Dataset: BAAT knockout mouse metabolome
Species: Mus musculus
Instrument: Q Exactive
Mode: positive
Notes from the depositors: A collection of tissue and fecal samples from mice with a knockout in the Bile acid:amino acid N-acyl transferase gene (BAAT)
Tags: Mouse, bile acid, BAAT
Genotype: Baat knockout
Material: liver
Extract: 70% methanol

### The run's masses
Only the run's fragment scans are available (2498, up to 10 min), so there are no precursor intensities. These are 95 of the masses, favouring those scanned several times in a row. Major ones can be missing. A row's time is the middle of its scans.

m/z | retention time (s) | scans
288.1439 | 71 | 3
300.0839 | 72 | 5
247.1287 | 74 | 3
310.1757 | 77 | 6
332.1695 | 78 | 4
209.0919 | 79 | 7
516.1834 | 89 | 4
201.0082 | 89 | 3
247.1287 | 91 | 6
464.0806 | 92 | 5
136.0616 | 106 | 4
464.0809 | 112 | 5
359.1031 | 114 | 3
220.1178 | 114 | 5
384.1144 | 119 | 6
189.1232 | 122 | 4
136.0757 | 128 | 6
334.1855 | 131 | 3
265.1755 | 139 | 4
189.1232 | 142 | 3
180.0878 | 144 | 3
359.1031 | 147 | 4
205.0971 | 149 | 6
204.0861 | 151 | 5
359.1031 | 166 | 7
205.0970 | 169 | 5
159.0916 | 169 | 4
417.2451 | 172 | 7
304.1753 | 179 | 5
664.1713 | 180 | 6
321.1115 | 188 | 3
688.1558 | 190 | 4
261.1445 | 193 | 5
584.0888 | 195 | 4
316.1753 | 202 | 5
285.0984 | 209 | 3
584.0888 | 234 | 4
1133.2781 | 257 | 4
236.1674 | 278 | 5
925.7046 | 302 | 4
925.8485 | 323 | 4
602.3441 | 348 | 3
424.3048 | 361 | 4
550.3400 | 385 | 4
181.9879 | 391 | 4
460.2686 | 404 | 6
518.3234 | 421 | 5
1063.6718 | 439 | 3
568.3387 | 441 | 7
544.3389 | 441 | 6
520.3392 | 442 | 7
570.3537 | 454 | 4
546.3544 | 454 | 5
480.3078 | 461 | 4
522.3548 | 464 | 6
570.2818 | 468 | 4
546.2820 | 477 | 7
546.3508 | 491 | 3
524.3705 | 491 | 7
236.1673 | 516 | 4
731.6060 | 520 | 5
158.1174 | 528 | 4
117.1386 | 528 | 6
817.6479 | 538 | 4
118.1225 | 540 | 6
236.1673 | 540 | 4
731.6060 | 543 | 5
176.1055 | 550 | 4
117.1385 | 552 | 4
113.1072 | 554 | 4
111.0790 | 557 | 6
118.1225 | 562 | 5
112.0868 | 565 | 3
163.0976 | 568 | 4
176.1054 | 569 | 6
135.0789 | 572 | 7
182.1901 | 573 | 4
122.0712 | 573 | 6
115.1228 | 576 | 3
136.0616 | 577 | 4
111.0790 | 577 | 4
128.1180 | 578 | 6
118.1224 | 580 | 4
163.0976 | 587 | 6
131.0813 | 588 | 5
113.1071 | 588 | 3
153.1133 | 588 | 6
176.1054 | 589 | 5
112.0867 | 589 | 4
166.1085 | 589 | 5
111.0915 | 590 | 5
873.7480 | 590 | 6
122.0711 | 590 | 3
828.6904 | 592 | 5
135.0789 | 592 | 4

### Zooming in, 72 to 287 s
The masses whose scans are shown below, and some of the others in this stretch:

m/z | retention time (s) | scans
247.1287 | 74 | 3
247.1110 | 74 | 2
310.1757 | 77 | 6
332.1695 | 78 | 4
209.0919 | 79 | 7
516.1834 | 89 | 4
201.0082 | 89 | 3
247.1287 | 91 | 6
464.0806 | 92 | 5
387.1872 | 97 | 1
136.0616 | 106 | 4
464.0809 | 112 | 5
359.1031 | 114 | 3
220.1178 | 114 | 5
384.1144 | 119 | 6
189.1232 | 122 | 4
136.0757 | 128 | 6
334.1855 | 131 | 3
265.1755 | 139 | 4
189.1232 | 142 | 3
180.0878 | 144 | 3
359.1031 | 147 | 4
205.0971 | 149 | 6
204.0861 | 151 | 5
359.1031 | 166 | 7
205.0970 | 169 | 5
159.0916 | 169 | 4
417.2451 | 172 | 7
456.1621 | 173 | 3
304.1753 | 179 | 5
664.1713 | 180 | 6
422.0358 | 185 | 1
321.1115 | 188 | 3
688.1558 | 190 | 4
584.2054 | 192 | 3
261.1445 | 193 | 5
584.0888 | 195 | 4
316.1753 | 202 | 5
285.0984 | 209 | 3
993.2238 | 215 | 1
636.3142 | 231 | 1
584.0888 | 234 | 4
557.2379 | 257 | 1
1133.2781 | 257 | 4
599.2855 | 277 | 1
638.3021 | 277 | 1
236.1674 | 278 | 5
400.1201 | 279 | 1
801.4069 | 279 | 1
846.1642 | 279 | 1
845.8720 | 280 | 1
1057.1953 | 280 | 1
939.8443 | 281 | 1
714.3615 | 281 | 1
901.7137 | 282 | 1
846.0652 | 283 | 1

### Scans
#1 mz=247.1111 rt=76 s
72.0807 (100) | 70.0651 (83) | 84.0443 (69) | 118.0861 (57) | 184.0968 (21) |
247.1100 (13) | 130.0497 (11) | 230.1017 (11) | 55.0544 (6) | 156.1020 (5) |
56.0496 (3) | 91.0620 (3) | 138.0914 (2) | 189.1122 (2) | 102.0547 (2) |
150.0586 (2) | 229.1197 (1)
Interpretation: C10H19N2O3S+; most likely C10H18N2O3S as [M+H]+. No structure assigned. Likely class: Carboxylic acids and derivatives.
Chance of each structure for C10H18N2O3S [M+H]+:
  Prolyl-Methionine, CSCCC(NC(=O)C1CCCN1)C(=O)O: 43%
  none of these: 57%

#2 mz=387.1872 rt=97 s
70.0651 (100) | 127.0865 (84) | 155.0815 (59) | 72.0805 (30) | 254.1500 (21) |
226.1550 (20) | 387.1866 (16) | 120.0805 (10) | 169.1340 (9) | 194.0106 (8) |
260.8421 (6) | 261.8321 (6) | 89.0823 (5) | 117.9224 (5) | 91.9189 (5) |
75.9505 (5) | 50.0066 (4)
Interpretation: Fragments: 155.0815 C7H11N2O2+, 127.0865 C6H11N2O+, 70.0651 C4H8N+. C16H27N4O7+; most likely C16H26N4O7 as [M+H]+. No structure assigned. Likely class: Polypeptides.
Chance of each structure for C16H26N4O7 [M+H]+:
  CC(C)C(NC(=O)C1CCCN1C(=O)CN)C(=O)NC(CC(=O)O)C(=O)O (in silico): 19%
  none of these: 81%

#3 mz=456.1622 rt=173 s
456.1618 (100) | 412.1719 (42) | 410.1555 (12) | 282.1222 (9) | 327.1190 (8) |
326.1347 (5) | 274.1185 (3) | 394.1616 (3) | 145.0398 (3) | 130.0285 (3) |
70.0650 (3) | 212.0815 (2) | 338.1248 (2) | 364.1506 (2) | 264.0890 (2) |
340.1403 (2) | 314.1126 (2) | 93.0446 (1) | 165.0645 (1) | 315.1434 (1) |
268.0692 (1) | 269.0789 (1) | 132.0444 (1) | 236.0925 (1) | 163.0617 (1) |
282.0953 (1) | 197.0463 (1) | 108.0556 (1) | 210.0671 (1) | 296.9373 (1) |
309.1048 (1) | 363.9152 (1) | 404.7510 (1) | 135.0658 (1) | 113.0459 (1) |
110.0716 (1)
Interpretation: Ion formula C20H22N7O6+; adduct and structure open. Likely class: Pteridines and derivatives.

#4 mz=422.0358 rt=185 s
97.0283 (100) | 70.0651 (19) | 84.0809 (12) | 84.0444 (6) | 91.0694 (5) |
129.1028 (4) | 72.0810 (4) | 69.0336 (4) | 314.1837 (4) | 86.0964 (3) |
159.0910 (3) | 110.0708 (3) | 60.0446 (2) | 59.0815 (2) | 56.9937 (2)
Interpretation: Fragment formulas: 97.0283 C5H5O2+, 70.0651 C4H8N+. Best ion formula, uncertain: C9H18N3O12P2+.

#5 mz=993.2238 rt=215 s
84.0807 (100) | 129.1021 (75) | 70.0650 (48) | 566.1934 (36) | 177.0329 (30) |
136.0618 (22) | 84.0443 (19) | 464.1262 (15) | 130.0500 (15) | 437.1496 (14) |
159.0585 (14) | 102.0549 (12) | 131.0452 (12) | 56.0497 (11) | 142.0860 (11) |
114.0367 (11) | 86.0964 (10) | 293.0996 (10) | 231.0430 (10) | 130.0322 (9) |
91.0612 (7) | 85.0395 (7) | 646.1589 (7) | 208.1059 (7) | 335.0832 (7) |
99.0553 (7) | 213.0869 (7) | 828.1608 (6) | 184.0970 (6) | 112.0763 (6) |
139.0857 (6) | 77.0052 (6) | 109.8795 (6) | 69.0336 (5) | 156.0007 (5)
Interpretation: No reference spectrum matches. No confident formula. Small ions: 130.0500 C5H8NO3+, 129.1021 C6H13N2O+, 84.0807 C5H10N+, 84.0443 C4H6NO+, 70.0650 C4H8N+.

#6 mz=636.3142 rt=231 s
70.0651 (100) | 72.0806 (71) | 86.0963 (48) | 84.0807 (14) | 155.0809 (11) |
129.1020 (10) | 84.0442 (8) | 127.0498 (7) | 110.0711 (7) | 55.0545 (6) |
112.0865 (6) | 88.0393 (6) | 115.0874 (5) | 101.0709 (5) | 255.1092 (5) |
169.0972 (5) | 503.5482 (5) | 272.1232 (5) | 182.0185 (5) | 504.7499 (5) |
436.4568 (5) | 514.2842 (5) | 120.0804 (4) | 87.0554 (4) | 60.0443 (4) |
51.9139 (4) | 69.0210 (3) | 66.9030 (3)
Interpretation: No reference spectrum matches. No confident formula. Small ions: 86.0963 C5H12N+, 84.0807 C5H10N+, 84.0442 C4H6NO+, 72.0806 C4H10N+, 70.0651 C4H8N+.

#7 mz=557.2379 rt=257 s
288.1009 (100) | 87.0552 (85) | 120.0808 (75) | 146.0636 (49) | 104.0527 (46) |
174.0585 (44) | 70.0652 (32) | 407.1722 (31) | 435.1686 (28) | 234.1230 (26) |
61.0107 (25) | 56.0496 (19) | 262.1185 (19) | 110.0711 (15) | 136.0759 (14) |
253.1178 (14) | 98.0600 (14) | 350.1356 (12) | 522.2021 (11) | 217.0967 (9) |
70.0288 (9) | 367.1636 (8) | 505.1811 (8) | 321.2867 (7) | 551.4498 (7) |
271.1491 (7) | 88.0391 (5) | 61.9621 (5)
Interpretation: Ion formula C23H37N6O8S+; adduct and structure open. This ion alone may not settle the call.

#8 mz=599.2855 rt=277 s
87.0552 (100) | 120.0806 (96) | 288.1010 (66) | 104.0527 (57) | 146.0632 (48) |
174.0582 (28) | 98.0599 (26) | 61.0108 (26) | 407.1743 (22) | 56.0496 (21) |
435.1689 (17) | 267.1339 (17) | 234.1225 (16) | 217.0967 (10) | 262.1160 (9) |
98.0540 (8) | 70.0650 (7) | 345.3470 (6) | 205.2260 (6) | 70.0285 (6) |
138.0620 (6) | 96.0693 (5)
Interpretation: Fragments: 146.0632 C6H12NOS+, 120.0806 C8H10N+, 104.0527 C4H10NS+, 87.0552 C3H7N2O+. C26H43N6O8S+; most likely C26H39N5O8S as [M+NH4]+. No structure assigned.

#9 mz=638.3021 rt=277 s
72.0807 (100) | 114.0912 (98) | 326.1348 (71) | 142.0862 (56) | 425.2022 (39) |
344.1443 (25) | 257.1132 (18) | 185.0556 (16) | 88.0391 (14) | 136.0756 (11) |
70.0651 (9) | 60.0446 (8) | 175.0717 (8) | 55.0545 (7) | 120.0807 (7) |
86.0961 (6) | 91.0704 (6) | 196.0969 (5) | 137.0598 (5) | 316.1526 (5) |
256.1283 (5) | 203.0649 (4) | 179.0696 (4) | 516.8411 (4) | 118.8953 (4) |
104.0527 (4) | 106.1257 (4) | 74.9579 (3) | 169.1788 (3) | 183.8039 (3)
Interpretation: C29H44N5O11+; most likely C29H43N5O11 as [M+H]+. No structure assigned.
Chance of each structure for C29H43N5O11 [M+H]+:
  COC(=O)C(Cc1ccc(O)cc1)NC(=O)C(NC(=O)C(CO)NC(=O)C(CC(=O)O)NC(=O)C(NC(C)=O)C(C)C)C(C)C (in silico): 22%
  none of these: 78%

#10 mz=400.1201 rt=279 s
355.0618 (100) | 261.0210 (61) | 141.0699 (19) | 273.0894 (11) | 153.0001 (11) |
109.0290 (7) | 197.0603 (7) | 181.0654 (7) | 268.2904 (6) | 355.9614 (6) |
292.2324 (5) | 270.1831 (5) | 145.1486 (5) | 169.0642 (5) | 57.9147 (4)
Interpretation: Assigned product ions: 355.0618 C19H15O5S+, 261.0210 C13H9O4S+. Best ion formula, uncertain: C21H22NO5S+.

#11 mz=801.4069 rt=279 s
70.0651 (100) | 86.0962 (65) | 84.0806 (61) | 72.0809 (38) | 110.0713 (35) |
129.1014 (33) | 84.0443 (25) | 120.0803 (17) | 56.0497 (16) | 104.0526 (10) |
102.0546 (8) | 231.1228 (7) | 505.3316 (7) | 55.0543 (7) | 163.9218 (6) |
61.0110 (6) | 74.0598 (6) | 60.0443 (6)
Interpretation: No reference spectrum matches. No confident formula. Small ions: 86.0962 C5H12N+, 84.0806 C5H10N+, 84.0443 C4H6NO+, 72.0809 C4H10N+, 70.0651 C4H8N+.

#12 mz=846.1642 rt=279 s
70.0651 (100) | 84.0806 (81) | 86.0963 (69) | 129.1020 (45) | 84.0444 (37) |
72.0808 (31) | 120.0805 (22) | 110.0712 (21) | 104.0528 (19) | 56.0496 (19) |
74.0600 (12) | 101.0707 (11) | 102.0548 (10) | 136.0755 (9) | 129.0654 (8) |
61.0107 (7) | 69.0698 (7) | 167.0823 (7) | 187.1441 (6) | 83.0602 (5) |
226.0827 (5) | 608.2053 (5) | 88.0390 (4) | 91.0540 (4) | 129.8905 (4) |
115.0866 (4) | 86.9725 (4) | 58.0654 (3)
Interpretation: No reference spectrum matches. No confident formula. Small ions: 129.1020 C6H13N2O+, 86.0963 C5H12N+, 84.0806 C5H10N+, 84.0444 C4H6NO+, 70.0651 C4H8N+.

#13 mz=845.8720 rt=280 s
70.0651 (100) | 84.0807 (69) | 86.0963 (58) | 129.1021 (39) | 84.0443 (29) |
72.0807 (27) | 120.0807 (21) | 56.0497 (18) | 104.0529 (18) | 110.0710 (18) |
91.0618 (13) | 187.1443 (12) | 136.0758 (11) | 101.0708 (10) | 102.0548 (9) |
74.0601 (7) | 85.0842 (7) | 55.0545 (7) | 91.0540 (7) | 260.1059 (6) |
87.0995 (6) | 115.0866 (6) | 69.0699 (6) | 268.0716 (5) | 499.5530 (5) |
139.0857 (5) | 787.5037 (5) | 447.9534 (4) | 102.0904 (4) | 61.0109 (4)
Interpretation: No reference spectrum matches. No confident formula. Small ions: 129.1021 C6H13N2O+, 86.0963 C5H12N+, 84.0807 C5H10N+, 84.0443 C4H6NO+, 70.0651 C4H8N+.

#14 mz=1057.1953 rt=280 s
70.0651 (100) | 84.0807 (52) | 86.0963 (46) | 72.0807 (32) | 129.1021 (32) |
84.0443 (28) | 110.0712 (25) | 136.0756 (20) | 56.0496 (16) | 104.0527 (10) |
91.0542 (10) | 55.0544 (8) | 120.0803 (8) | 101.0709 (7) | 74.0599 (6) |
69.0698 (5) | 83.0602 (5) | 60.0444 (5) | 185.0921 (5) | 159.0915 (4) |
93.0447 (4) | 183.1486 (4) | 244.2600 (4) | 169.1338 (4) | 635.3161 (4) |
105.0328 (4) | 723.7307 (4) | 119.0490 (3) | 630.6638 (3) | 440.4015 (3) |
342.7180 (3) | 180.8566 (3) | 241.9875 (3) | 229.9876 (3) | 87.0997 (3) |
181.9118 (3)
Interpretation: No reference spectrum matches. No confident formula. Small ions: 129.1021 C6H13N2O+, 86.0963 C5H12N+, 84.0807 C5H10N+, 72.0807 C4H10N+, 70.0651 C4H8N+.

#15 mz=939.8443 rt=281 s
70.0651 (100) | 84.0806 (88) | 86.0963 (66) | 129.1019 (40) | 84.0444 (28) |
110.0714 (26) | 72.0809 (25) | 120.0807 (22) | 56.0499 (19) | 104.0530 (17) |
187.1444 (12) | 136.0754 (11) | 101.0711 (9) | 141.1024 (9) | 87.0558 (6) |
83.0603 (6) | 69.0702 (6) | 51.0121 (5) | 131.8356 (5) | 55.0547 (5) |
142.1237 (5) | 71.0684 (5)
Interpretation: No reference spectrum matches. No confident formula. Small ions: 86.0963 C5H12N+, 84.0806 C5H10N+, 84.0444 C4H6NO+, 72.0809 C4H10N+, 70.0651 C4H8N+.

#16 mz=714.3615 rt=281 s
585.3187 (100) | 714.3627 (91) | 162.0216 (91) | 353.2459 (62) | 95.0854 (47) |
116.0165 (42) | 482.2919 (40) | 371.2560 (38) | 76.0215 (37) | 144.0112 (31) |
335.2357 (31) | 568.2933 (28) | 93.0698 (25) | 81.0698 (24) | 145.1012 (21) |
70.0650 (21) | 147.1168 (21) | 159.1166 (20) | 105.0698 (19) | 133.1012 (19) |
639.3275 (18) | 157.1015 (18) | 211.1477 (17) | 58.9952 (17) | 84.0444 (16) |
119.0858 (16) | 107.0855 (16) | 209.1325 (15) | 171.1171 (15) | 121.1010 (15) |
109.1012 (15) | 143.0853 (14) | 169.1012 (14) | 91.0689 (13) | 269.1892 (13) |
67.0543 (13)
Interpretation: Assigned ions: 568.2933 C29H46NO8S+, 162.0216 C5H8NO3S+, 144.0112 C5H6NO2S+, 116.0165 C4H6NOS+, 95.0854 C7H11+, 76.0215 C2H6NS+. C34H56N3O11S+; most likely C34H55N3O11S as [M+H]+. No structure assigned.
Chance of each structure for C34H55N3O11S [M+H]+:
  CC(C(CC(=O)O)SCC(NC(=O)CCC(N)C(=O)O)C(=O)NCC(=O)O)C1CCC2C3C(O)C(O)C4CC(O)CCC4(C)C3CCC12C (in silico): 15%
  none of these: 85%

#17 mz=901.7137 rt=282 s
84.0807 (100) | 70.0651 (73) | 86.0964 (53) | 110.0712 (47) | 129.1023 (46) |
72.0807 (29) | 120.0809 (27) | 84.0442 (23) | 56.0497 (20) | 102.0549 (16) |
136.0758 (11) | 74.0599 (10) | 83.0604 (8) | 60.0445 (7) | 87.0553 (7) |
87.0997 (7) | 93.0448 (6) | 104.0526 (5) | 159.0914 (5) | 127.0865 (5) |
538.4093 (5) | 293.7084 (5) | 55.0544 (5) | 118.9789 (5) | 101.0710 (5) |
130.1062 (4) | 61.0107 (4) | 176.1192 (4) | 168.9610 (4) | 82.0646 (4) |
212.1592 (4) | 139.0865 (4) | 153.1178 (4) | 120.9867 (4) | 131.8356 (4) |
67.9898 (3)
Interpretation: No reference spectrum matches. No confident formula. Small ions: 129.1023 C6H13N2O+, 110.0712 C5H8N3+, 86.0964 C5H12N+, 84.0807 C5H10N+, 70.0651 C4H8N+.

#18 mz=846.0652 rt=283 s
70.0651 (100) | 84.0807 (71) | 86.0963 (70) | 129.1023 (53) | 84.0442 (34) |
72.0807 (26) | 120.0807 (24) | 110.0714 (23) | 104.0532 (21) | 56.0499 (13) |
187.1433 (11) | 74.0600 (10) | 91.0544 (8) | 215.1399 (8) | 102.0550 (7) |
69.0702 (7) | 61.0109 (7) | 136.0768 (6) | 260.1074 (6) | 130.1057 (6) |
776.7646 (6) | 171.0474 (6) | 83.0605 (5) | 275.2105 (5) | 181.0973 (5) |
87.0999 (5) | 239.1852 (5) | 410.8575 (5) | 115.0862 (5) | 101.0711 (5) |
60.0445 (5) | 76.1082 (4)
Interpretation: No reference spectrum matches. No confident formula. Small ions: 129.1023 C6H13N2O+, 86.0963 C5H12N+, 84.0807 C5H10N+, 84.0442 C4H6NO+, 70.0651 C4H8N+.

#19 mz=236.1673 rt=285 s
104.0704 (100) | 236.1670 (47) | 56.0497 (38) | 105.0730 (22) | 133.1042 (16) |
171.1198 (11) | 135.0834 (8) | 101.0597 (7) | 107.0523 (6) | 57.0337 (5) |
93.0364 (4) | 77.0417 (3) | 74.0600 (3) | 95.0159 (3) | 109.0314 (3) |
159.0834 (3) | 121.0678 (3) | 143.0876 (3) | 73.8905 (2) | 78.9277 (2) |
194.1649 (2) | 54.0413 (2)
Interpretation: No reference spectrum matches. Tentative formulas, best first: C11H26NO2S+, score 0.73. The first would be C11H25NO2S as [M+H]+. Under C11H26NO2S+: fragments: 171.1198 C10H19S+, 133.1042 C7H17S+, 104.0704 C4H10NO2+, 56.0497 C3H6N+.

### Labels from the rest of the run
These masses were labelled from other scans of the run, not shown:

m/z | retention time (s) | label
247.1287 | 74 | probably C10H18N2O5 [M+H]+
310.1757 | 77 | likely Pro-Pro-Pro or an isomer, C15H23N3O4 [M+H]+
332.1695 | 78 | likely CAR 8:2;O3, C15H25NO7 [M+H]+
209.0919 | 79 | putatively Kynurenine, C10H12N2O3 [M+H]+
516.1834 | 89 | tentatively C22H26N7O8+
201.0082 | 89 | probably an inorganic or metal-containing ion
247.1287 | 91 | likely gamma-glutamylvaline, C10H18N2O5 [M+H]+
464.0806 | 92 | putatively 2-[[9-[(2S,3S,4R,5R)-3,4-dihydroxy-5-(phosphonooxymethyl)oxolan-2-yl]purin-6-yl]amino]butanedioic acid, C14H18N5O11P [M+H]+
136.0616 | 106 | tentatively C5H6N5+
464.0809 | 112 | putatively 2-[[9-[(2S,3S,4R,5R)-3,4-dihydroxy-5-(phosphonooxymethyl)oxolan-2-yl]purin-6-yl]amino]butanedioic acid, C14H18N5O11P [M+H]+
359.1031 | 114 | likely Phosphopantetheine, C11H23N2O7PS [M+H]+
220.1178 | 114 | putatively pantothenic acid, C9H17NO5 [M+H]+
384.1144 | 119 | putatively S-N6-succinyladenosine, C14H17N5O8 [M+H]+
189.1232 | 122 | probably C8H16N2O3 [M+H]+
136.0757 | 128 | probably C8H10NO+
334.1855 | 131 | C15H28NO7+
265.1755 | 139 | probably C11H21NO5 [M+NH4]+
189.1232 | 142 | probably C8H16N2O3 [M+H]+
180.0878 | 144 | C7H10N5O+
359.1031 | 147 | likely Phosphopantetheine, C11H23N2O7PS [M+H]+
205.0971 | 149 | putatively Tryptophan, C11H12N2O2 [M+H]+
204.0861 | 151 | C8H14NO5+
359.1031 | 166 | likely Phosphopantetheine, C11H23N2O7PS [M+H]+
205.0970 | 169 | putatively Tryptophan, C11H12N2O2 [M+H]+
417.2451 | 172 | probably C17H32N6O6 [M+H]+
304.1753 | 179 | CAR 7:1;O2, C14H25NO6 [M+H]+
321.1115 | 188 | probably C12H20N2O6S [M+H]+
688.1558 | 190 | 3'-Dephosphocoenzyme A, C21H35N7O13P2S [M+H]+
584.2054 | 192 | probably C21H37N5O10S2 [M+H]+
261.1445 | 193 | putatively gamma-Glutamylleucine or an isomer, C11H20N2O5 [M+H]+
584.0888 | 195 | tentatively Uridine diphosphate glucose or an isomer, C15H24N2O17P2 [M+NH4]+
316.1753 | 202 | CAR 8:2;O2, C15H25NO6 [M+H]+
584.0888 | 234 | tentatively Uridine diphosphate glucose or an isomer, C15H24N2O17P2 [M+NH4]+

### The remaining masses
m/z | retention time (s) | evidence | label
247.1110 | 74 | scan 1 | probably C10H18N2O3S [M+H]+
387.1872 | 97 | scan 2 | probably C16H26N4O7 [M+H]+
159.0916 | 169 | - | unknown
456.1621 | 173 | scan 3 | C20H22N7O6+
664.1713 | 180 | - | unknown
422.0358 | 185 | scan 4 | tentatively C9H18N3O12P2+
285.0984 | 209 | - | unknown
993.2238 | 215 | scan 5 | unknown
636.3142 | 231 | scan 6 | unknown
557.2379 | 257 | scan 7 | probably C23H37N6O8S+
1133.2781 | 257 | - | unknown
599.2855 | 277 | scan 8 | probably C26H39N5O8S [M+NH4]+
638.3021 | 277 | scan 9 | probably C29H43N5O11 [M+H]+
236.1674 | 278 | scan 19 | unknown
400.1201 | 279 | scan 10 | tentatively C21H22NO5S+
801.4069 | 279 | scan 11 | unknown
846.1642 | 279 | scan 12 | unknown
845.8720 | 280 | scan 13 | unknown
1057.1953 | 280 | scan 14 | unknown
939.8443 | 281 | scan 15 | unknown
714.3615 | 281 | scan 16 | probably C34H55N3O11S [M+H]+
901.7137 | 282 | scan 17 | unknown
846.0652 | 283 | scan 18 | unknown